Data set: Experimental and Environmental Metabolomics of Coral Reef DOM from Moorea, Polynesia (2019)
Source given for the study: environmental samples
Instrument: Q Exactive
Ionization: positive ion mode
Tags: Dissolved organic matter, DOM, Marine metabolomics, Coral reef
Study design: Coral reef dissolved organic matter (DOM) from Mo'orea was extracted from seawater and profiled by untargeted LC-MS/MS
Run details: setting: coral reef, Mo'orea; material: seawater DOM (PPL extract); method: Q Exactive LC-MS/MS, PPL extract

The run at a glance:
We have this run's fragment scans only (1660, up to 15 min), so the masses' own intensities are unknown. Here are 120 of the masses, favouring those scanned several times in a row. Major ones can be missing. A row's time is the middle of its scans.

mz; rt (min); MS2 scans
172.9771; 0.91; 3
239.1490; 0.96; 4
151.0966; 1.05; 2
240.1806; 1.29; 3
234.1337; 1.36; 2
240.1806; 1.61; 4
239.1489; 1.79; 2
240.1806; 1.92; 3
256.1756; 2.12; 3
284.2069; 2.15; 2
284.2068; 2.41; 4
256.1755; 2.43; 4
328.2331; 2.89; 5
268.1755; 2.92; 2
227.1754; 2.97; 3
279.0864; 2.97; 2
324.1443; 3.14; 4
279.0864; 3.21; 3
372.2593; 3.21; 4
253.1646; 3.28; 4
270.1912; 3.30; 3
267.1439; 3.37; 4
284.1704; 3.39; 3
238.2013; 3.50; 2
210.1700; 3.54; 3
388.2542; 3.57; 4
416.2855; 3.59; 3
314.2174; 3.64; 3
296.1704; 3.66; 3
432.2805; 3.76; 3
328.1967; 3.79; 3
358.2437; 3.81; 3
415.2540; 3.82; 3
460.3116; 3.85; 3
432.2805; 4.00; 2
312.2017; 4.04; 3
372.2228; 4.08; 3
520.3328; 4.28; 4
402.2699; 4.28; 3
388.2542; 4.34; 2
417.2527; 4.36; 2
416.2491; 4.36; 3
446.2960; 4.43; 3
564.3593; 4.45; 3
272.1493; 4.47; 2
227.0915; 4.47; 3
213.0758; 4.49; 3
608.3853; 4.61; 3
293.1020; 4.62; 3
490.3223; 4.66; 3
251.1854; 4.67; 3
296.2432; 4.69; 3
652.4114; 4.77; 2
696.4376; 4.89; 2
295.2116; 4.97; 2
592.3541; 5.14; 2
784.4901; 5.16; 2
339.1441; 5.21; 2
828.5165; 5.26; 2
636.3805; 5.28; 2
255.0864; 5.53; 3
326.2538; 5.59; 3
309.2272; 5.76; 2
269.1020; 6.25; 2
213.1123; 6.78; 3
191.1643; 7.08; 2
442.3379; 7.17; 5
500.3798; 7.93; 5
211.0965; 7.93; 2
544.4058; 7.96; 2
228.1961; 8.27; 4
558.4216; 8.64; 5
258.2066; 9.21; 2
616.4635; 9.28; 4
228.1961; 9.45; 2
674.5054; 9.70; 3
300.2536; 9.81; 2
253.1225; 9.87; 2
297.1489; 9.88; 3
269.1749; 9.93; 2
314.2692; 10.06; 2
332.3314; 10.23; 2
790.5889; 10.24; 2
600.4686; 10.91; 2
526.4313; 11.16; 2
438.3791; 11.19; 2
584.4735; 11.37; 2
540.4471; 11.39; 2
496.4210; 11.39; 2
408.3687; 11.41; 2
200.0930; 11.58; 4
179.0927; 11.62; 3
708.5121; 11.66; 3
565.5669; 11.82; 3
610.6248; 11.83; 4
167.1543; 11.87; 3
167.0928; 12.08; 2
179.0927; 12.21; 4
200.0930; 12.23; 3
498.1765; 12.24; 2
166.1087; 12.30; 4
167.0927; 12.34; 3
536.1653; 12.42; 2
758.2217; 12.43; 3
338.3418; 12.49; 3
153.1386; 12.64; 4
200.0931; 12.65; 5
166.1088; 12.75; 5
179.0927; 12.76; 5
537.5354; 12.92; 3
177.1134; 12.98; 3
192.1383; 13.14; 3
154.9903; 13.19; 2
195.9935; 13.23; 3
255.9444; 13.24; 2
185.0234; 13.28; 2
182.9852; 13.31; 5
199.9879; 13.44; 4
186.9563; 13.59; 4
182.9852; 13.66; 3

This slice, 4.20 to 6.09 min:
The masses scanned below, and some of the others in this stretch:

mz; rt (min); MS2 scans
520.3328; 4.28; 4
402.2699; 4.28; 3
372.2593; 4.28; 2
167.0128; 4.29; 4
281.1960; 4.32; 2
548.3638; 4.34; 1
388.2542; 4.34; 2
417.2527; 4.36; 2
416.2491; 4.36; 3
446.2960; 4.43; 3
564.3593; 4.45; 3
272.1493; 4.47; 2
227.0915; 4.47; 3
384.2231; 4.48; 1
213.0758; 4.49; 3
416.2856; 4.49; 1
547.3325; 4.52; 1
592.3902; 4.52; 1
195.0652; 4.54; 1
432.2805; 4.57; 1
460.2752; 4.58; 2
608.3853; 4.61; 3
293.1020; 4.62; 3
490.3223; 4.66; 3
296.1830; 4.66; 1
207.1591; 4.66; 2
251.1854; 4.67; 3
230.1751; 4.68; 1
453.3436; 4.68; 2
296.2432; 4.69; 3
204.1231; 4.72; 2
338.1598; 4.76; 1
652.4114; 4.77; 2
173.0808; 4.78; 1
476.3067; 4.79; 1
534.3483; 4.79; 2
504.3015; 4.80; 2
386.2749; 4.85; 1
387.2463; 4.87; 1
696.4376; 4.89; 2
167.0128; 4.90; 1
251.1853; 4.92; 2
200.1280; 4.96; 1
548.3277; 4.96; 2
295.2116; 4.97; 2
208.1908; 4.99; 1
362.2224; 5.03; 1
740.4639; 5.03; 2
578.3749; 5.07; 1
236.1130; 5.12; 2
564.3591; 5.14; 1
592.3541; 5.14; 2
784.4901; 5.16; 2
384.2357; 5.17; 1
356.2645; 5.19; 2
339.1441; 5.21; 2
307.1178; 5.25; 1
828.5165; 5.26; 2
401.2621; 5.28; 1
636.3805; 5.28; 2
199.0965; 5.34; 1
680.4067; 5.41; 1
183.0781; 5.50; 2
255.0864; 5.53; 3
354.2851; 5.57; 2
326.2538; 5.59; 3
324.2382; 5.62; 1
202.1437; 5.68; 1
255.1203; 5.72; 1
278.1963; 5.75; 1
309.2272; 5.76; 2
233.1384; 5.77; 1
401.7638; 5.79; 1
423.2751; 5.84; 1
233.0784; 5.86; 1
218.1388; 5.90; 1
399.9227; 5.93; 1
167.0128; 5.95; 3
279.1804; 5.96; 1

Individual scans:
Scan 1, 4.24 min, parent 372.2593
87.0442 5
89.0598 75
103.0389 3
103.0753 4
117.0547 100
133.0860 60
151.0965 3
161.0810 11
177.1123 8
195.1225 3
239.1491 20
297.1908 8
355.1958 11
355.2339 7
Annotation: Likely formula C16H34O8 ([M+NH4]+, ion C16H38NO8+).
Peak formulas, by exact mass:
- m/z 87.0442 C4H7O2+
- m/z 89.0598 C4H9O2+
- m/z 117.0547 C5H9O3+
- m/z 133.0860 C6H13O3+
- m/z 161.0810 C7H13O4+
- m/z 177.1123 C8H17O4+
- m/z 239.1491 C10H23O6+
- m/z 297.1908 C13H29O7+
- m/z 355.2339 C16H35O8+

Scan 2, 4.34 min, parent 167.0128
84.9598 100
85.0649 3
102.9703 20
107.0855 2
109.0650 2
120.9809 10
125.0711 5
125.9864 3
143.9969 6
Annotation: Likely inorganic or metal-containing ion.

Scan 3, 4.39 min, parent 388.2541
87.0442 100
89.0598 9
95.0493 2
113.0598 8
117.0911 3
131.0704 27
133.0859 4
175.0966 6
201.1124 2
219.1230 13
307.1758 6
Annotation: Likely formula C16H34O9 ([M+NH4]+, ion C16H38NO9+). Class: Organooxygen compounds. This scan alone may not settle the call.
Peak formulas, by exact mass:
- m/z 87.0442 C4H7O2+
- m/z 89.0598 C4H9O2+
- m/z 113.0598 C6H9O2+
- m/z 131.0704 C6H11O3+
- m/z 175.0966 C8H15O4+
- m/z 307.1758 C14H27O7+

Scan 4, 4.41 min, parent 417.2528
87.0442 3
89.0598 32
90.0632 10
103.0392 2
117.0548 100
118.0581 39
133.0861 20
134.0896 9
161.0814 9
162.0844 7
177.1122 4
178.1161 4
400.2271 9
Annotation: Best ion formula, uncertain: C17H38NO10+. The selected precursor is its M+1 isotope peak.

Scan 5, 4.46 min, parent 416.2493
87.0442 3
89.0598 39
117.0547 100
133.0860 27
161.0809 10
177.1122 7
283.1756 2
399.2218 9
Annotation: Tentatively COC(=O)COCCOCCOCCOCCOCCOCCOCCO or a related isomer (C17H34O10, [M+NH4]+).
Chance of each structure for C17H34O10 [M+NH4]+:
- COC(=O)COCCOCCOCCOCCOCCOCCOCCO, p=38%
- other, p=62%
Peak formulas, by exact mass:
- m/z 89.0598 C4H9O2+
- m/z 117.0547 C5H9O3+
- m/z 133.0860 C6H13O3+
- m/z 161.0809 C7H13O4+
- m/z 177.1122 C8H17O4+
- m/z 399.2218 C17H35O10+

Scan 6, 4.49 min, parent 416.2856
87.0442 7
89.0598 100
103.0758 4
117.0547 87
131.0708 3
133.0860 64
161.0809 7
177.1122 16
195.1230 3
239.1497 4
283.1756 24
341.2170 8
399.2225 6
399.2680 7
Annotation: Likely formula C18H38O9 ([M+NH4]+, ion C18H42NO9+).
Peak formulas, by exact mass:
- m/z 87.0442 C4H7O2+
- m/z 89.0598 C4H9O2+
- m/z 103.0758 C5H11O2+
- m/z 117.0547 C5H9O3+
- m/z 133.0860 C6H13O3+
- m/z 161.0809 C7H13O4+
- m/z 177.1122 C8H17O4+
- m/z 239.1497 C10H23O6+
- m/z 283.1756 C12H27O7+
- m/z 341.2170 C15H33O8+

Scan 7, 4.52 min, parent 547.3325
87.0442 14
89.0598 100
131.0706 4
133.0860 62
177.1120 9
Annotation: [M+H]+ of C24H50O13, probably dodecaethylene glycol, OCCOCCOCCOCCOCCOCCOCCOCCOCCOCCOCCOCCO. Class: Organooxygen compounds.
Chance of each structure for C24H50O13 [M+H]+:
- dodecaethylene glycol, OCCOCCOCCOCCOCCOCCOCCOCCOCCOCCOCCOCCO, p=84%
- other, p=16%
Peak formulas, by exact mass:
- m/z 87.0442 C4H7O2+
- m/z 89.0598 C4H9O2+ (*CCOCCO)
- m/z 133.0860 C6H13O3+ (*CCOCCOCCO)
- m/z 177.1120 C8H17O4+ (*CCOCCOCCOCCO)

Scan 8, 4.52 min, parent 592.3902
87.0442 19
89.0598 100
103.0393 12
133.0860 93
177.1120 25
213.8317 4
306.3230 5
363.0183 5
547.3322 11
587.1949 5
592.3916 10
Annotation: Likely formula C26H54O13 ([M+NH4]+, ion C26H58NO13+).
Peak formulas, by exact mass:
- m/z 87.0442 C4H7O2+
- m/z 89.0598 C4H9O2+
- m/z 103.0393 C4H7O3+
- m/z 133.0860 C6H13O3+
- m/z 177.1120 C8H17O4+
- m/z 547.3322 C24H51O13+
- m/z 592.3916 precursor

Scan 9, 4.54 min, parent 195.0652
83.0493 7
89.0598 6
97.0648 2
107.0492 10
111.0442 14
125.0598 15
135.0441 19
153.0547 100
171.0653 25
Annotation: Tentatively Vanillin acetate, COc1cc(C=O)ccc1OC(C)=O or a related isomer (C10H10O4, [M+H]+).
Chance of each structure for C10H10O4 [M+H]+:
- Vanillin acetate, COc1cc(C=O)ccc1OC(C)=O, p=18%
- (5-formyl-2-methoxyphenyl) acetate, COc1ccc(C=O)cc1OC(C)=O, p=7%
- other, p=75%
Peak formulas, by exact mass:
- m/z 83.0493 C5H7O+
- m/z 107.0492 C7H7O+
- m/z 111.0442 C6H7O2+
- m/z 125.0598 C7H9O2+
- m/z 135.0441 C8H7O2+
- m/z 153.0547 C8H9O3+

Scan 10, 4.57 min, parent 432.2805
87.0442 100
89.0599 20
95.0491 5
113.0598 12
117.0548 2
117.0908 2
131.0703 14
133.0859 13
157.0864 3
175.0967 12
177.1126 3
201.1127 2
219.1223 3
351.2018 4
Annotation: [M+NH4]+ of C18H38O10, probably Nonaethylene glycol, OCCOCCOCCOCCOCCOCCOCCOCCOCCO.
Chance of each structure for C18H38O10 [M+NH4]+:
- Nonaethylene glycol, OCCOCCOCCOCCOCCOCCOCCOCCOCCO, p=79%
- other, p=21%
Peak formulas, by exact mass:
- m/z 87.0442 C4H7O2+
- m/z 89.0599 C4H9O2+ (*CCOCCO)
- m/z 95.0491 C6H7O+
- m/z 113.0598 C6H9O2+
- m/z 131.0703 C6H11O3+
- m/z 133.0859 C6H13O3+ (*CCOCCOCCO)
- m/z 175.0967 C8H15O4+
- m/z 351.2018 C16H31O8+

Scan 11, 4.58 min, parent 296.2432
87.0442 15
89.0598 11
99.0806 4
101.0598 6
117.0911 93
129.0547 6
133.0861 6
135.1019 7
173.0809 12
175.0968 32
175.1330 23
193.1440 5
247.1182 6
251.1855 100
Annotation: [M+NH4]+ of C14H30O5; best candidate, uncertain: CCOCC(C)OCC(C)OCC(C)OCC(C)O. Class: Organooxygen compounds.
Chance of each structure for C14H30O5 [M+NH4]+:
- CCOCC(C)OCC(C)OCC(C)OCC(C)O, p=59%
- 2-[2-[2-(2-ethoxypropoxy)propoxy]propoxy]propan-1-ol, CCOC(C)COC(C)COC(C)COC(C)CO, p=6%
- other, p=35%
Peak formulas, by exact mass:
- m/z 87.0442 C4H7O2+
- m/z 89.0598 C4H9O2+
- m/z 101.0598 C5H9O2+
- m/z 117.0911 C6H13O2+
- m/z 129.0547 C6H9O3+
- m/z 133.0861 C6H13O3+
- m/z 135.1019 C6H15O3+
- m/z 193.1440 C9H21O4+
- m/z 251.1855 C12H27O5+

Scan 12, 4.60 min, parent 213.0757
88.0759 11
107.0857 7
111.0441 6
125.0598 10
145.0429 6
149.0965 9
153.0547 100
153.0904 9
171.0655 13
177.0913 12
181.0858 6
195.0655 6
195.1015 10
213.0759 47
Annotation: Likely formula C10H12O5 ([M+H]+, ion C10H13O5+).
Peak formulas, by exact mass:
- m/z 107.0857 C8H11+
- m/z 111.0441 C6H7O2+
- m/z 125.0598 C7H9O2+
- m/z 153.0547 C8H9O3+
- m/z 171.0655 C8H11O4+
- m/z 195.0655 C10H11O4+
- m/z 213.0759 precursor

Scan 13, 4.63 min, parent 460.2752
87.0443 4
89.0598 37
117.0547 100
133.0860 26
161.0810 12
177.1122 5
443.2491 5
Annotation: [M+NH4]+ of C19H38O11, probably COC(=O)COCCOCCOCCOCCOCCOCCOCCOCCO.
Chance of each structure for C19H38O11 [M+NH4]+:
- COC(=O)COCCOCCOCCOCCOCCOCCOCCOCCO, p=74%
- O=C(O)CCOCCOCCOCCOCCOCCOCCOCCOCCO, p=5%
- other, p=21%
Peak formulas, by exact mass:
- m/z 87.0443 C4H7O2+
- m/z 89.0598 C4H9O2+ (*CCOCCO)
- m/z 117.0547 C5H9O3+
- m/z 133.0860 C6H13O3+ (*CCOCCOCCO)
- m/z 161.0810 C7H13O4+
- m/z 177.1122 C8H17O4+ (*CCOCCOCCOCCO)
- m/z 443.2491 C19H39O11+

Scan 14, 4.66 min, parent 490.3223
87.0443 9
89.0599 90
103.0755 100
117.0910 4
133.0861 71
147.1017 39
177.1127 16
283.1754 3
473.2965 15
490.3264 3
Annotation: [M+NH4]+ of C21H44O11, probably COCCOCCOCCOCCOCCOCCOCCOCCOCCOCCO.
Chance of each structure for C21H44O11 [M+NH4]+:
- COCCOCCOCCOCCOCCOCCOCCOCCOCCOCCO, p=75%
- other, p=25%
Peak formulas, by exact mass:
- m/z 87.0443 C4H7O2+
- m/z 89.0599 C4H9O2+
- m/z 103.0755 C5H11O2+ (*CCOCCOC)
- m/z 117.0910 C6H13O2+
- m/z 133.0861 C6H13O3+
- m/z 147.1017 C7H15O3+ (*CCOCCOCCOC)
- m/z 177.1127 C8H17O4+
- m/z 473.2965 C21H45O11+
- m/z 490.3264 precursor

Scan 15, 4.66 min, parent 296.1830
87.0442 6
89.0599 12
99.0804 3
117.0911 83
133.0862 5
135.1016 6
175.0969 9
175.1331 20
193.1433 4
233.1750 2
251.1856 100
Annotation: Best ion formula, uncertain: C14H27NNaO4+. This ion alone may not settle the call.
Peak formulas, by exact mass:
- m/z 87.0442 C4H7O2+
- m/z 117.0911 C6H13O2+
- m/z 135.1016 C6H15O3+
- m/z 175.0969 C8H15O4+
- m/z 175.1331 C9H19O3+
- m/z 193.1433 C9H21O4+

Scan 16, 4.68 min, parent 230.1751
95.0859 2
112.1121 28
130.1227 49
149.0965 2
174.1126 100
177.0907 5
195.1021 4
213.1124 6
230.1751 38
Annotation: [M+H]+ of C12H23NO3, probably Icaridin, CCC(C)OC(=O)N1CCCCC1CCO.
Chance of each structure for C12H23NO3 [M+H]+:
- Icaridin, CCC(C)OC(=O)N1CCCCC1CCO, p=81%
- other, p=19%
Peak formulas, by exact mass:
- m/z 112.1121 C7H14N+
- m/z 130.1227 C7H16NO+ (*N1CCCCC1CCO)
- m/z 174.1126 C8H16NO3+ (*OC(=O)N1CCCCC1CCO)
- m/z 230.1751 precursor

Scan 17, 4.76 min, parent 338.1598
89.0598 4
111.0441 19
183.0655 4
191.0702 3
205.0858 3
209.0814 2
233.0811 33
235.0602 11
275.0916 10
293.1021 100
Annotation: Likely formula C17H20O6 ([M+NH4]+, ion C17H24NO6+).
Peak formulas, by exact mass:
- m/z 111.0441 C6H7O2+
- m/z 233.0811 C13H13O4+
- m/z 235.0602 C12H11O5+
- m/z 275.0916 C15H15O5+
- m/z 293.1021 C15H17O6+

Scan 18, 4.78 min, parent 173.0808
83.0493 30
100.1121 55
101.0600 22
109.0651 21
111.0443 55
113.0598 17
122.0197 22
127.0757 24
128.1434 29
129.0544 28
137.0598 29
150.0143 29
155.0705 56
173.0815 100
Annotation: Precursor loses H2O to 155.0705, 2 H2O to 137.0598, CH2O2 to 127.0757, CH2O2 + H2O to 109.0651.

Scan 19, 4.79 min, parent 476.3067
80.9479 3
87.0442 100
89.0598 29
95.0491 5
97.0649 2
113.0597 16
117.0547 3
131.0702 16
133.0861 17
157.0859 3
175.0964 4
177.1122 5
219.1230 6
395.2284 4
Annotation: [M+NH4]+ of C20H42O11, probably decaethylene glycol, OCCOCCOCCOCCOCCOCCOCCOCCOCCOCCO.
Chance of each structure for C20H42O11 [M+NH4]+:
- decaethylene glycol, OCCOCCOCCOCCOCCOCCOCCOCCOCCOCCO, p=73%
- COC(COCCOCCOCCOCCOCCOCCOCCOCCO)OC, p=3%
- other, p=24%
Peak formulas, by exact mass:
- m/z 87.0442 C4H7O2+
- m/z 89.0598 C4H9O2+ (*CCOCCO)
- m/z 95.0491 C6H7O+
- m/z 113.0597 C6H9O2+
- m/z 131.0702 C6H11O3+
- m/z 133.0861 C6H13O3+ (*CCOCCOCCO)
- m/z 177.1122 C8H17O4+ (*CCOCCOCCOCCO)
- m/z 219.1230 C10H19O5+
- m/z 395.2284 C18H35O9+

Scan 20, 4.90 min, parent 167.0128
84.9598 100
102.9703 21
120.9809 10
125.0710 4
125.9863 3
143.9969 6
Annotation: Likely calcium adduct ion: CaC5H7N2O2+.

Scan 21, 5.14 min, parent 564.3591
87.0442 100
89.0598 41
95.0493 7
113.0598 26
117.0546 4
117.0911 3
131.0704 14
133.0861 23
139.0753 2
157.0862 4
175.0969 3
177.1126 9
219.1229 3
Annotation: [M+NH4]+ of C24H50O13, probably dodecaethylene glycol, OCCOCCOCCOCCOCCOCCOCCOCCOCCOCCOCCOCCO.
Chance of each structure for C24H50O13 [M+NH4]+:
- dodecaethylene glycol, OCCOCCOCCOCCOCCOCCOCCOCCOCCOCCOCCOCCO, p=86%
- other, p=14%
Peak formulas, by exact mass:
- m/z 87.0442 C4H7O2+
- m/z 89.0598 C4H9O2+ (*CCOCCO)
- m/z 95.0493 C6H7O+
- m/z 113.0598 C6H9O2+
- m/z 131.0704 C6H11O3+
- m/z 133.0861 C6H13O3+ (*CCOCCOCCO)
- m/z 157.0862 C8H13O3+
- m/z 177.1126 C8H17O4+ (*CCOCCOCCOCCO)

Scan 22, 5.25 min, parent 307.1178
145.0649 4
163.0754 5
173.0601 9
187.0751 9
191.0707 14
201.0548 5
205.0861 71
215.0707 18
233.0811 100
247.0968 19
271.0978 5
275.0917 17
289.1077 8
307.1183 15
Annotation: Composition C16H19O6+; not identified further.
Peak formulas, by exact mass:
- m/z 145.0649 C10H9O+
- m/z 163.0754 C10H11O2+
- m/z 173.0601 C11H9O2+
- m/z 187.0751 C12H11O2+
- m/z 191.0707 C11H11O3+
- m/z 201.0548 C12H9O3+
- m/z 205.0861 C12H13O3+
- m/z 215.0707 C13H11O3+
- m/z 233.0811 C13H13O4+
- m/z 247.0968 C14H15O4+
- m/z 271.0978 C16H15O4+
- m/z 275.0917 C15H15O5+
- m/z 289.1077 C16H17O5+
- m/z 307.1183 precursor

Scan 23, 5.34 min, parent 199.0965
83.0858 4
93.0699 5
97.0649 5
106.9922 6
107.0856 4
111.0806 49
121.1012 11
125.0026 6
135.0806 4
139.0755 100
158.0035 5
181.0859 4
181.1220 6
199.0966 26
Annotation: Likely formula C10H14O4 ([M+H]+, ion C10H15O4+).
Peak formulas, by exact mass:
- m/z 93.0699 C7H9+
- m/z 97.0649 C6H9O+
- m/z 107.0856 C8H11+
- m/z 111.0806 C7H11O+
- m/z 121.1012 C9H13+
- m/z 135.0806 C9H11O+
- m/z 139.0755 C8H11O2+
- m/z 181.0859 C10H13O3+
- m/z 199.0966 precursor

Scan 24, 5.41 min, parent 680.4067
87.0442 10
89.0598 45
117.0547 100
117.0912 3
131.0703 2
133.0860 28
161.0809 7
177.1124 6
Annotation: [M+NH4]+ of C29H58O16; best candidate, uncertain: COC(=O)COCCOCCOCCOCCOCCOCCOCCOCCOCCOCCOCCOCCOCCO. Class: Carboxylic acids and derivatives.
Chance of each structure for C29H58O16 [M+NH4]+:
- COC(=O)COCCOCCOCCOCCOCCOCCOCCOCCOCCOCCOCCOCCOCCO, p=69%
- O=C(O)CCOCCOCCOCCOCCOCCOCCOCCOCCOCCOCCOCCOCCOCCO, p=3%
- other, p=28%
Peak formulas, by exact mass:
- m/z 87.0442 C4H7O2+
- m/z 89.0598 C4H9O2+
- m/z 117.0547 C5H9O3+
- m/z 133.0860 C6H13O3+
- m/z 161.0809 C7H13O4+
- m/z 177.1124 C8H17O4+

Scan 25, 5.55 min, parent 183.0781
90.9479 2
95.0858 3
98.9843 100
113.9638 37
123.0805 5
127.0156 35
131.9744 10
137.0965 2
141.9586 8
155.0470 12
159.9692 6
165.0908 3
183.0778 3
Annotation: Best structure, with high confidence: Triethyl phosphate, CCOP(=O)(OCC)OCC (C6H15O4P, [M+H]+).
Chance of each structure for C6H15O4P [M+H]+:
- Triethyl phosphate, CCOP(=O)(OCC)OCC, p=97%
- other, p=3%
Peak formulas, by exact mass:
- m/z 98.9843 H4O4P+
- m/z 127.0156 C2H8O4P+
- m/z 155.0470 C4H12O4P+
- m/z 183.0778 precursor

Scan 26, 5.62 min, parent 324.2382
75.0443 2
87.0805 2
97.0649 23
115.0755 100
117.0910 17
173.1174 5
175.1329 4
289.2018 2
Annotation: Likely formula C15H30O6 ([M+NH4]+, ion C15H34NO6+).
Peak formulas, by exact mass:
- m/z 97.0649 C6H9O+
- m/z 115.0755 C6H11O2+
- m/z 117.0910 C6H13O2+
- m/z 173.1174 C9H17O3+

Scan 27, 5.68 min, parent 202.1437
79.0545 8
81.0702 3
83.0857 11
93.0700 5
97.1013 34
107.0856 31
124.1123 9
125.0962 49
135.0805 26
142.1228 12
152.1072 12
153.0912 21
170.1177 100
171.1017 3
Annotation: Likely formula C10H19NO3 ([M+H]+, ion C10H20NO3+). Class: Fatty Acyls.
Chance of each structure for C10H19NO3 [M+H]+:
- methyl 9-amino-9-oxononanoate, COC(=O)CCCCCCCC(N)=O, p=42%
- 10-amino-10-oxodecanoic acid, NC(=O)CCCCCCCCC(=O)O, p=3%
- 8-amino-3,6-dimethyl-8-oxooctanoic acid, CC(CCC(C)CC(=O)O)CC(N)=O, p=3%
- other, p=52%
Peak formulas, by exact mass:
- m/z 79.0545 C6H7+
- m/z 83.0857 C6H11+
- m/z 93.0700 C7H9+
- m/z 97.1013 C7H13+
- m/z 107.0856 C8H11+
- m/z 124.1123 C8H14N+
- m/z 125.0962 C8H13O+
- m/z 135.0805 C9H11O+
- m/z 142.1228 C8H16NO+
- m/z 152.1072 C9H14NO+
- m/z 153.0912 C9H13O2+
- m/z 170.1177 C9H16NO2+

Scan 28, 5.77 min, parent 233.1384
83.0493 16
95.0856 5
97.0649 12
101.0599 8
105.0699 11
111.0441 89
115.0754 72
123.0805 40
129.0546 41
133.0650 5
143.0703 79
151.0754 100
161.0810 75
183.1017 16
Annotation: Likely formula C11H20O5 ([M+H]+, ion C11H21O5+).
Chance of each structure for C11H20O5 [M+H]+:
- 6-O-(4-hydroxybutyl) 1-O-methyl hexanedioate, COC(=O)CCCCC(=O)OCCCCO, p=15%
- 7-(4-hydroxybutoxy)-7-oxoheptanoic acid, O=C(O)CCCCCC(=O)OCCCCO, p=9%
- 7-(3-hydroxybutoxy)-7-oxoheptanoic acid, CC(O)CCOC(=O)CCCCCC(=O)O, p=4%
- other, p=72%
Peak formulas, by exact mass:
- m/z 83.0493 C5H7O+
- m/z 95.0856 C7H11+
- m/z 97.0649 C6H9O+
- m/z 101.0599 C5H9O2+
- m/z 105.0699 C8H9+
- m/z 111.0441 C6H7O2+
- m/z 115.0754 C6H11O2+
- m/z 123.0805 C8H11O+
- m/z 129.0546 C6H9O3+
- m/z 133.0650 C9H9O+
- m/z 143.0703 C7H11O3+
- m/z 151.0754 C9H11O2+
- m/z 161.0810 C7H13O4+
- m/z 183.1017 C10H15O3+

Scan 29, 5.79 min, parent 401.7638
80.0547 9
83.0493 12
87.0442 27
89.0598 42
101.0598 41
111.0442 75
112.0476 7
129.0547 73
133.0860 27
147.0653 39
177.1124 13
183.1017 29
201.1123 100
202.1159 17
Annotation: By mass alone: 89.0598 C4H9O2+, 87.0442 C4H7O2+. Often a marker: 89.0598 (polyethylene glycol unit); isomers are possible.

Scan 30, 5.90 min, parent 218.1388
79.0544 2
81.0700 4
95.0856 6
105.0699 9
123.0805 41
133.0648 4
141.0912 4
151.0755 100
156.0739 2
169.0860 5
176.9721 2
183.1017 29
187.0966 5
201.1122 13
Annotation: Composition C10H20NO4+; not identified further.
Peak formulas, by exact mass:
- m/z 95.0856 C7H11+
- m/z 105.0699 C8H9+
- m/z 123.0805 C8H11O+
- m/z 133.0648 C9H9O+
- m/z 141.0912 C8H13O2+
- m/z 151.0755 C9H11O2+
- m/z 169.0860 C9H13O3+
- m/z 183.1017 C10H15O3+
- m/z 187.0966 C9H15O4+
- m/z 201.1122 C10H17O4+

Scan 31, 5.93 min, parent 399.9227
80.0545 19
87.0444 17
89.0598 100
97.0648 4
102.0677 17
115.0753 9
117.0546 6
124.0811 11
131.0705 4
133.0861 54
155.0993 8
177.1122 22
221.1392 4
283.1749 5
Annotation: By mass alone: 117.0546 C5H9O3+, 89.0598 C4H9O2+, 87.0444 C4H7O2+. Often a marker: 89.0598 (polyethylene glycol unit); isomers are possible.

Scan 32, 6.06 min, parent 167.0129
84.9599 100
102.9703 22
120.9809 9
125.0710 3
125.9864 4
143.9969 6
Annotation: Likely inorganic or metal-containing ion.

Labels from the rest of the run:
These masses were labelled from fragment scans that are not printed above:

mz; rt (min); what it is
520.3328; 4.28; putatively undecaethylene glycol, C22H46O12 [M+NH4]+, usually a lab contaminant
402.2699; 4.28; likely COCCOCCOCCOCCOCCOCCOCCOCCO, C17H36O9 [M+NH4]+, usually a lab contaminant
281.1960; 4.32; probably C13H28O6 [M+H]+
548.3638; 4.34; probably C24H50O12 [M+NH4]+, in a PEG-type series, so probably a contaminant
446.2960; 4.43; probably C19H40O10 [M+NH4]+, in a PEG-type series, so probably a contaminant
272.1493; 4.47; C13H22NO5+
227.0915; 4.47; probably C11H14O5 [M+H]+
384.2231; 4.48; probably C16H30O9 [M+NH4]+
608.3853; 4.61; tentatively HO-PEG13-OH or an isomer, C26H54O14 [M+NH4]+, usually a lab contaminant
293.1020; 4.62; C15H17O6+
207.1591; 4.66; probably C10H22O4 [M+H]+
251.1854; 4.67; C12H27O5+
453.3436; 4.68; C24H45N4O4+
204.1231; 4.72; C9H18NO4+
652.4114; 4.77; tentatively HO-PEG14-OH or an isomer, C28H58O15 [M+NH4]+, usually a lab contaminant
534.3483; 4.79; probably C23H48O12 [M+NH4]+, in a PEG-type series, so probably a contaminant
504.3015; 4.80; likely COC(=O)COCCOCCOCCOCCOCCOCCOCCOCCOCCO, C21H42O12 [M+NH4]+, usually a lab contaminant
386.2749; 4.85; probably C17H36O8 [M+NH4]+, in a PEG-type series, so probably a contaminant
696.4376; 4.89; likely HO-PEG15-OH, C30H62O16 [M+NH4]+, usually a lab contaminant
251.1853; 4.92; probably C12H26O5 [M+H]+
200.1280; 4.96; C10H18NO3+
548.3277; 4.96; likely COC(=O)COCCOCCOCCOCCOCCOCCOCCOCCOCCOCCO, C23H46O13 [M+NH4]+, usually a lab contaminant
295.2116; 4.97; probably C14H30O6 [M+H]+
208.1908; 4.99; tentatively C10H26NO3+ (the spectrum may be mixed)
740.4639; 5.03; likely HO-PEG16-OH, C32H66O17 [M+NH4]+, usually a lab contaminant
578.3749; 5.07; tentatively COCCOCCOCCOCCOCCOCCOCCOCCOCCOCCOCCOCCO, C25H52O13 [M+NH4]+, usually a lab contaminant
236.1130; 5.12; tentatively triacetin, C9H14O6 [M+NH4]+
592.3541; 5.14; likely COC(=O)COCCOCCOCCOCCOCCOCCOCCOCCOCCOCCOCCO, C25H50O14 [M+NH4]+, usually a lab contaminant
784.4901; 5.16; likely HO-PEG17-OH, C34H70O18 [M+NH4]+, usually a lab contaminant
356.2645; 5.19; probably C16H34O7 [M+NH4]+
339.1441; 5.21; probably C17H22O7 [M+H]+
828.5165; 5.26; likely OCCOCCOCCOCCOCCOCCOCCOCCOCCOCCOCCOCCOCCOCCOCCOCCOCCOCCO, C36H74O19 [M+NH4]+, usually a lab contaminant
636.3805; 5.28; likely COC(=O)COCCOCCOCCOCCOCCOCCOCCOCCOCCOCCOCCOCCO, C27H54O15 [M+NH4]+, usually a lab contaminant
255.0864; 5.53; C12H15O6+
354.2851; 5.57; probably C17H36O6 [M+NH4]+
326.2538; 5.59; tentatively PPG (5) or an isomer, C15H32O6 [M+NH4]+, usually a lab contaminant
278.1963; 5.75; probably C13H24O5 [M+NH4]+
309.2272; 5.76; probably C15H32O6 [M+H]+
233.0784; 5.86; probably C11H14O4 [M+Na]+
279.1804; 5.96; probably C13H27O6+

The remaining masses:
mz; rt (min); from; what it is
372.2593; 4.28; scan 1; probably C16H34O8 [M+NH4]+
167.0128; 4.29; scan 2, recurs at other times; probably an inorganic or metal-containing ion (perhaps background, or a peak's tail)
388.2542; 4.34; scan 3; probably C16H34O9 [M+NH4]+, in a PEG-type series, so probably a contaminant
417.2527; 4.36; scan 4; perhaps an isotope peak of C17H38NO10+
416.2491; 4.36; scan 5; tentatively COC(=O)COCCOCCOCCOCCOCCOCCOCCO or an isomer, C17H34O10 [M+NH4]+, usually a lab contaminant
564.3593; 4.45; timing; probably [M+NH4]+ of the molecule that gives 547.3325 (likely dodecaethylene glycol), usually a lab contaminant
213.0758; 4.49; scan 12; probably C10H12O5 [M+H]+
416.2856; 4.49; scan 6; probably C18H38O9 [M+NH4]+
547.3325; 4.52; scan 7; likely dodecaethylene glycol, C24H50O13 [M+H]+, usually a lab contaminant
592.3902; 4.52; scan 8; probably C26H54O13 [M+NH4]+, in a PEG-type series, so probably a contaminant
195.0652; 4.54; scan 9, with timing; tentatively Vanillin acetate or an isomer, C10H10O4 [M+H]+, though it may just be [M+H-H2O]+ of the molecule that gives 213.0758 (C10H12O5)
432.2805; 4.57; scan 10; likely Nonaethylene glycol, C18H38O10 [M+NH4]+, usually a lab contaminant
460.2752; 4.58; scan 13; likely COC(=O)COCCOCCOCCOCCOCCOCCOCCOCCO, C19H38O11 [M+NH4]+, usually a lab contaminant
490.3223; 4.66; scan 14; likely COCCOCCOCCOCCOCCOCCOCCOCCOCCOCCO, C21H44O11 [M+NH4]+, usually a lab contaminant
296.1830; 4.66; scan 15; tentatively C14H27NNaO4+
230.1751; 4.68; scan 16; likely Icaridin, C12H23NO3 [M+H]+
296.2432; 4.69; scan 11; tentatively CCOCC(C)OCC(C)OCC(C)OCC(C)O, C14H30O5 [M+NH4]+, usually a lab contaminant
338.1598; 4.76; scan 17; probably C17H20O6 [M+NH4]+
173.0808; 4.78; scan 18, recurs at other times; unknown (perhaps background, or a peak's tail)
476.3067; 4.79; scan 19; likely decaethylene glycol, C20H42O11 [M+NH4]+, usually a lab contaminant
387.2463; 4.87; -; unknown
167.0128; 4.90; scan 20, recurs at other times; probably a calcium adduct ion (perhaps background, or a peak's tail)
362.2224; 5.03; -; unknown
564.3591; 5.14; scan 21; likely dodecaethylene glycol, C24H50O13 [M+NH4]+, usually a lab contaminant
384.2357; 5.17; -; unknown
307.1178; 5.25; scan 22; C16H19O6+
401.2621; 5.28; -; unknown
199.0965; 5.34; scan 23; probably C10H14O4 [M+H]+
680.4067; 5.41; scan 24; tentatively COC(=O)COCCOCCOCCOCCOCCOCCOCCOCCOCCOCCOCCOCCOCCO, C29H58O16 [M+NH4]+, usually a lab contaminant
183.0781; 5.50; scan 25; Triethyl phosphate, C6H15O4P [M+H]+, usually a lab contaminant
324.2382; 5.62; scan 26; probably C15H30O6 [M+NH4]+
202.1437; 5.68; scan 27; probably C10H19NO3 [M+H]+
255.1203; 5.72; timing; probably [M+Na]+ of the molecule that gives 233.1384 (C11H20O5)
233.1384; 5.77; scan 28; probably C11H20O5 [M+H]+
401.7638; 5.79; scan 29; unknown
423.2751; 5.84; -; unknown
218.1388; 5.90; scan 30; C10H20NO4+
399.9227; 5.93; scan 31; unknown
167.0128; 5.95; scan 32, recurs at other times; probably an inorganic or metal-containing ion (perhaps background, or a peak's tail)

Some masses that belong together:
- At 4.52 min, 2 masses probably come from one molecule, likely dodecaethylene glycol (C24H50O13), usually a lab contaminant: 547.3325 [M+H]+ and 564.3593 [M+NH4]+.
- At 5.77 min, 2 masses probably come from one molecule, C11H20O5: 233.1384 [M+H]+ and 255.1203 [M+Na]+.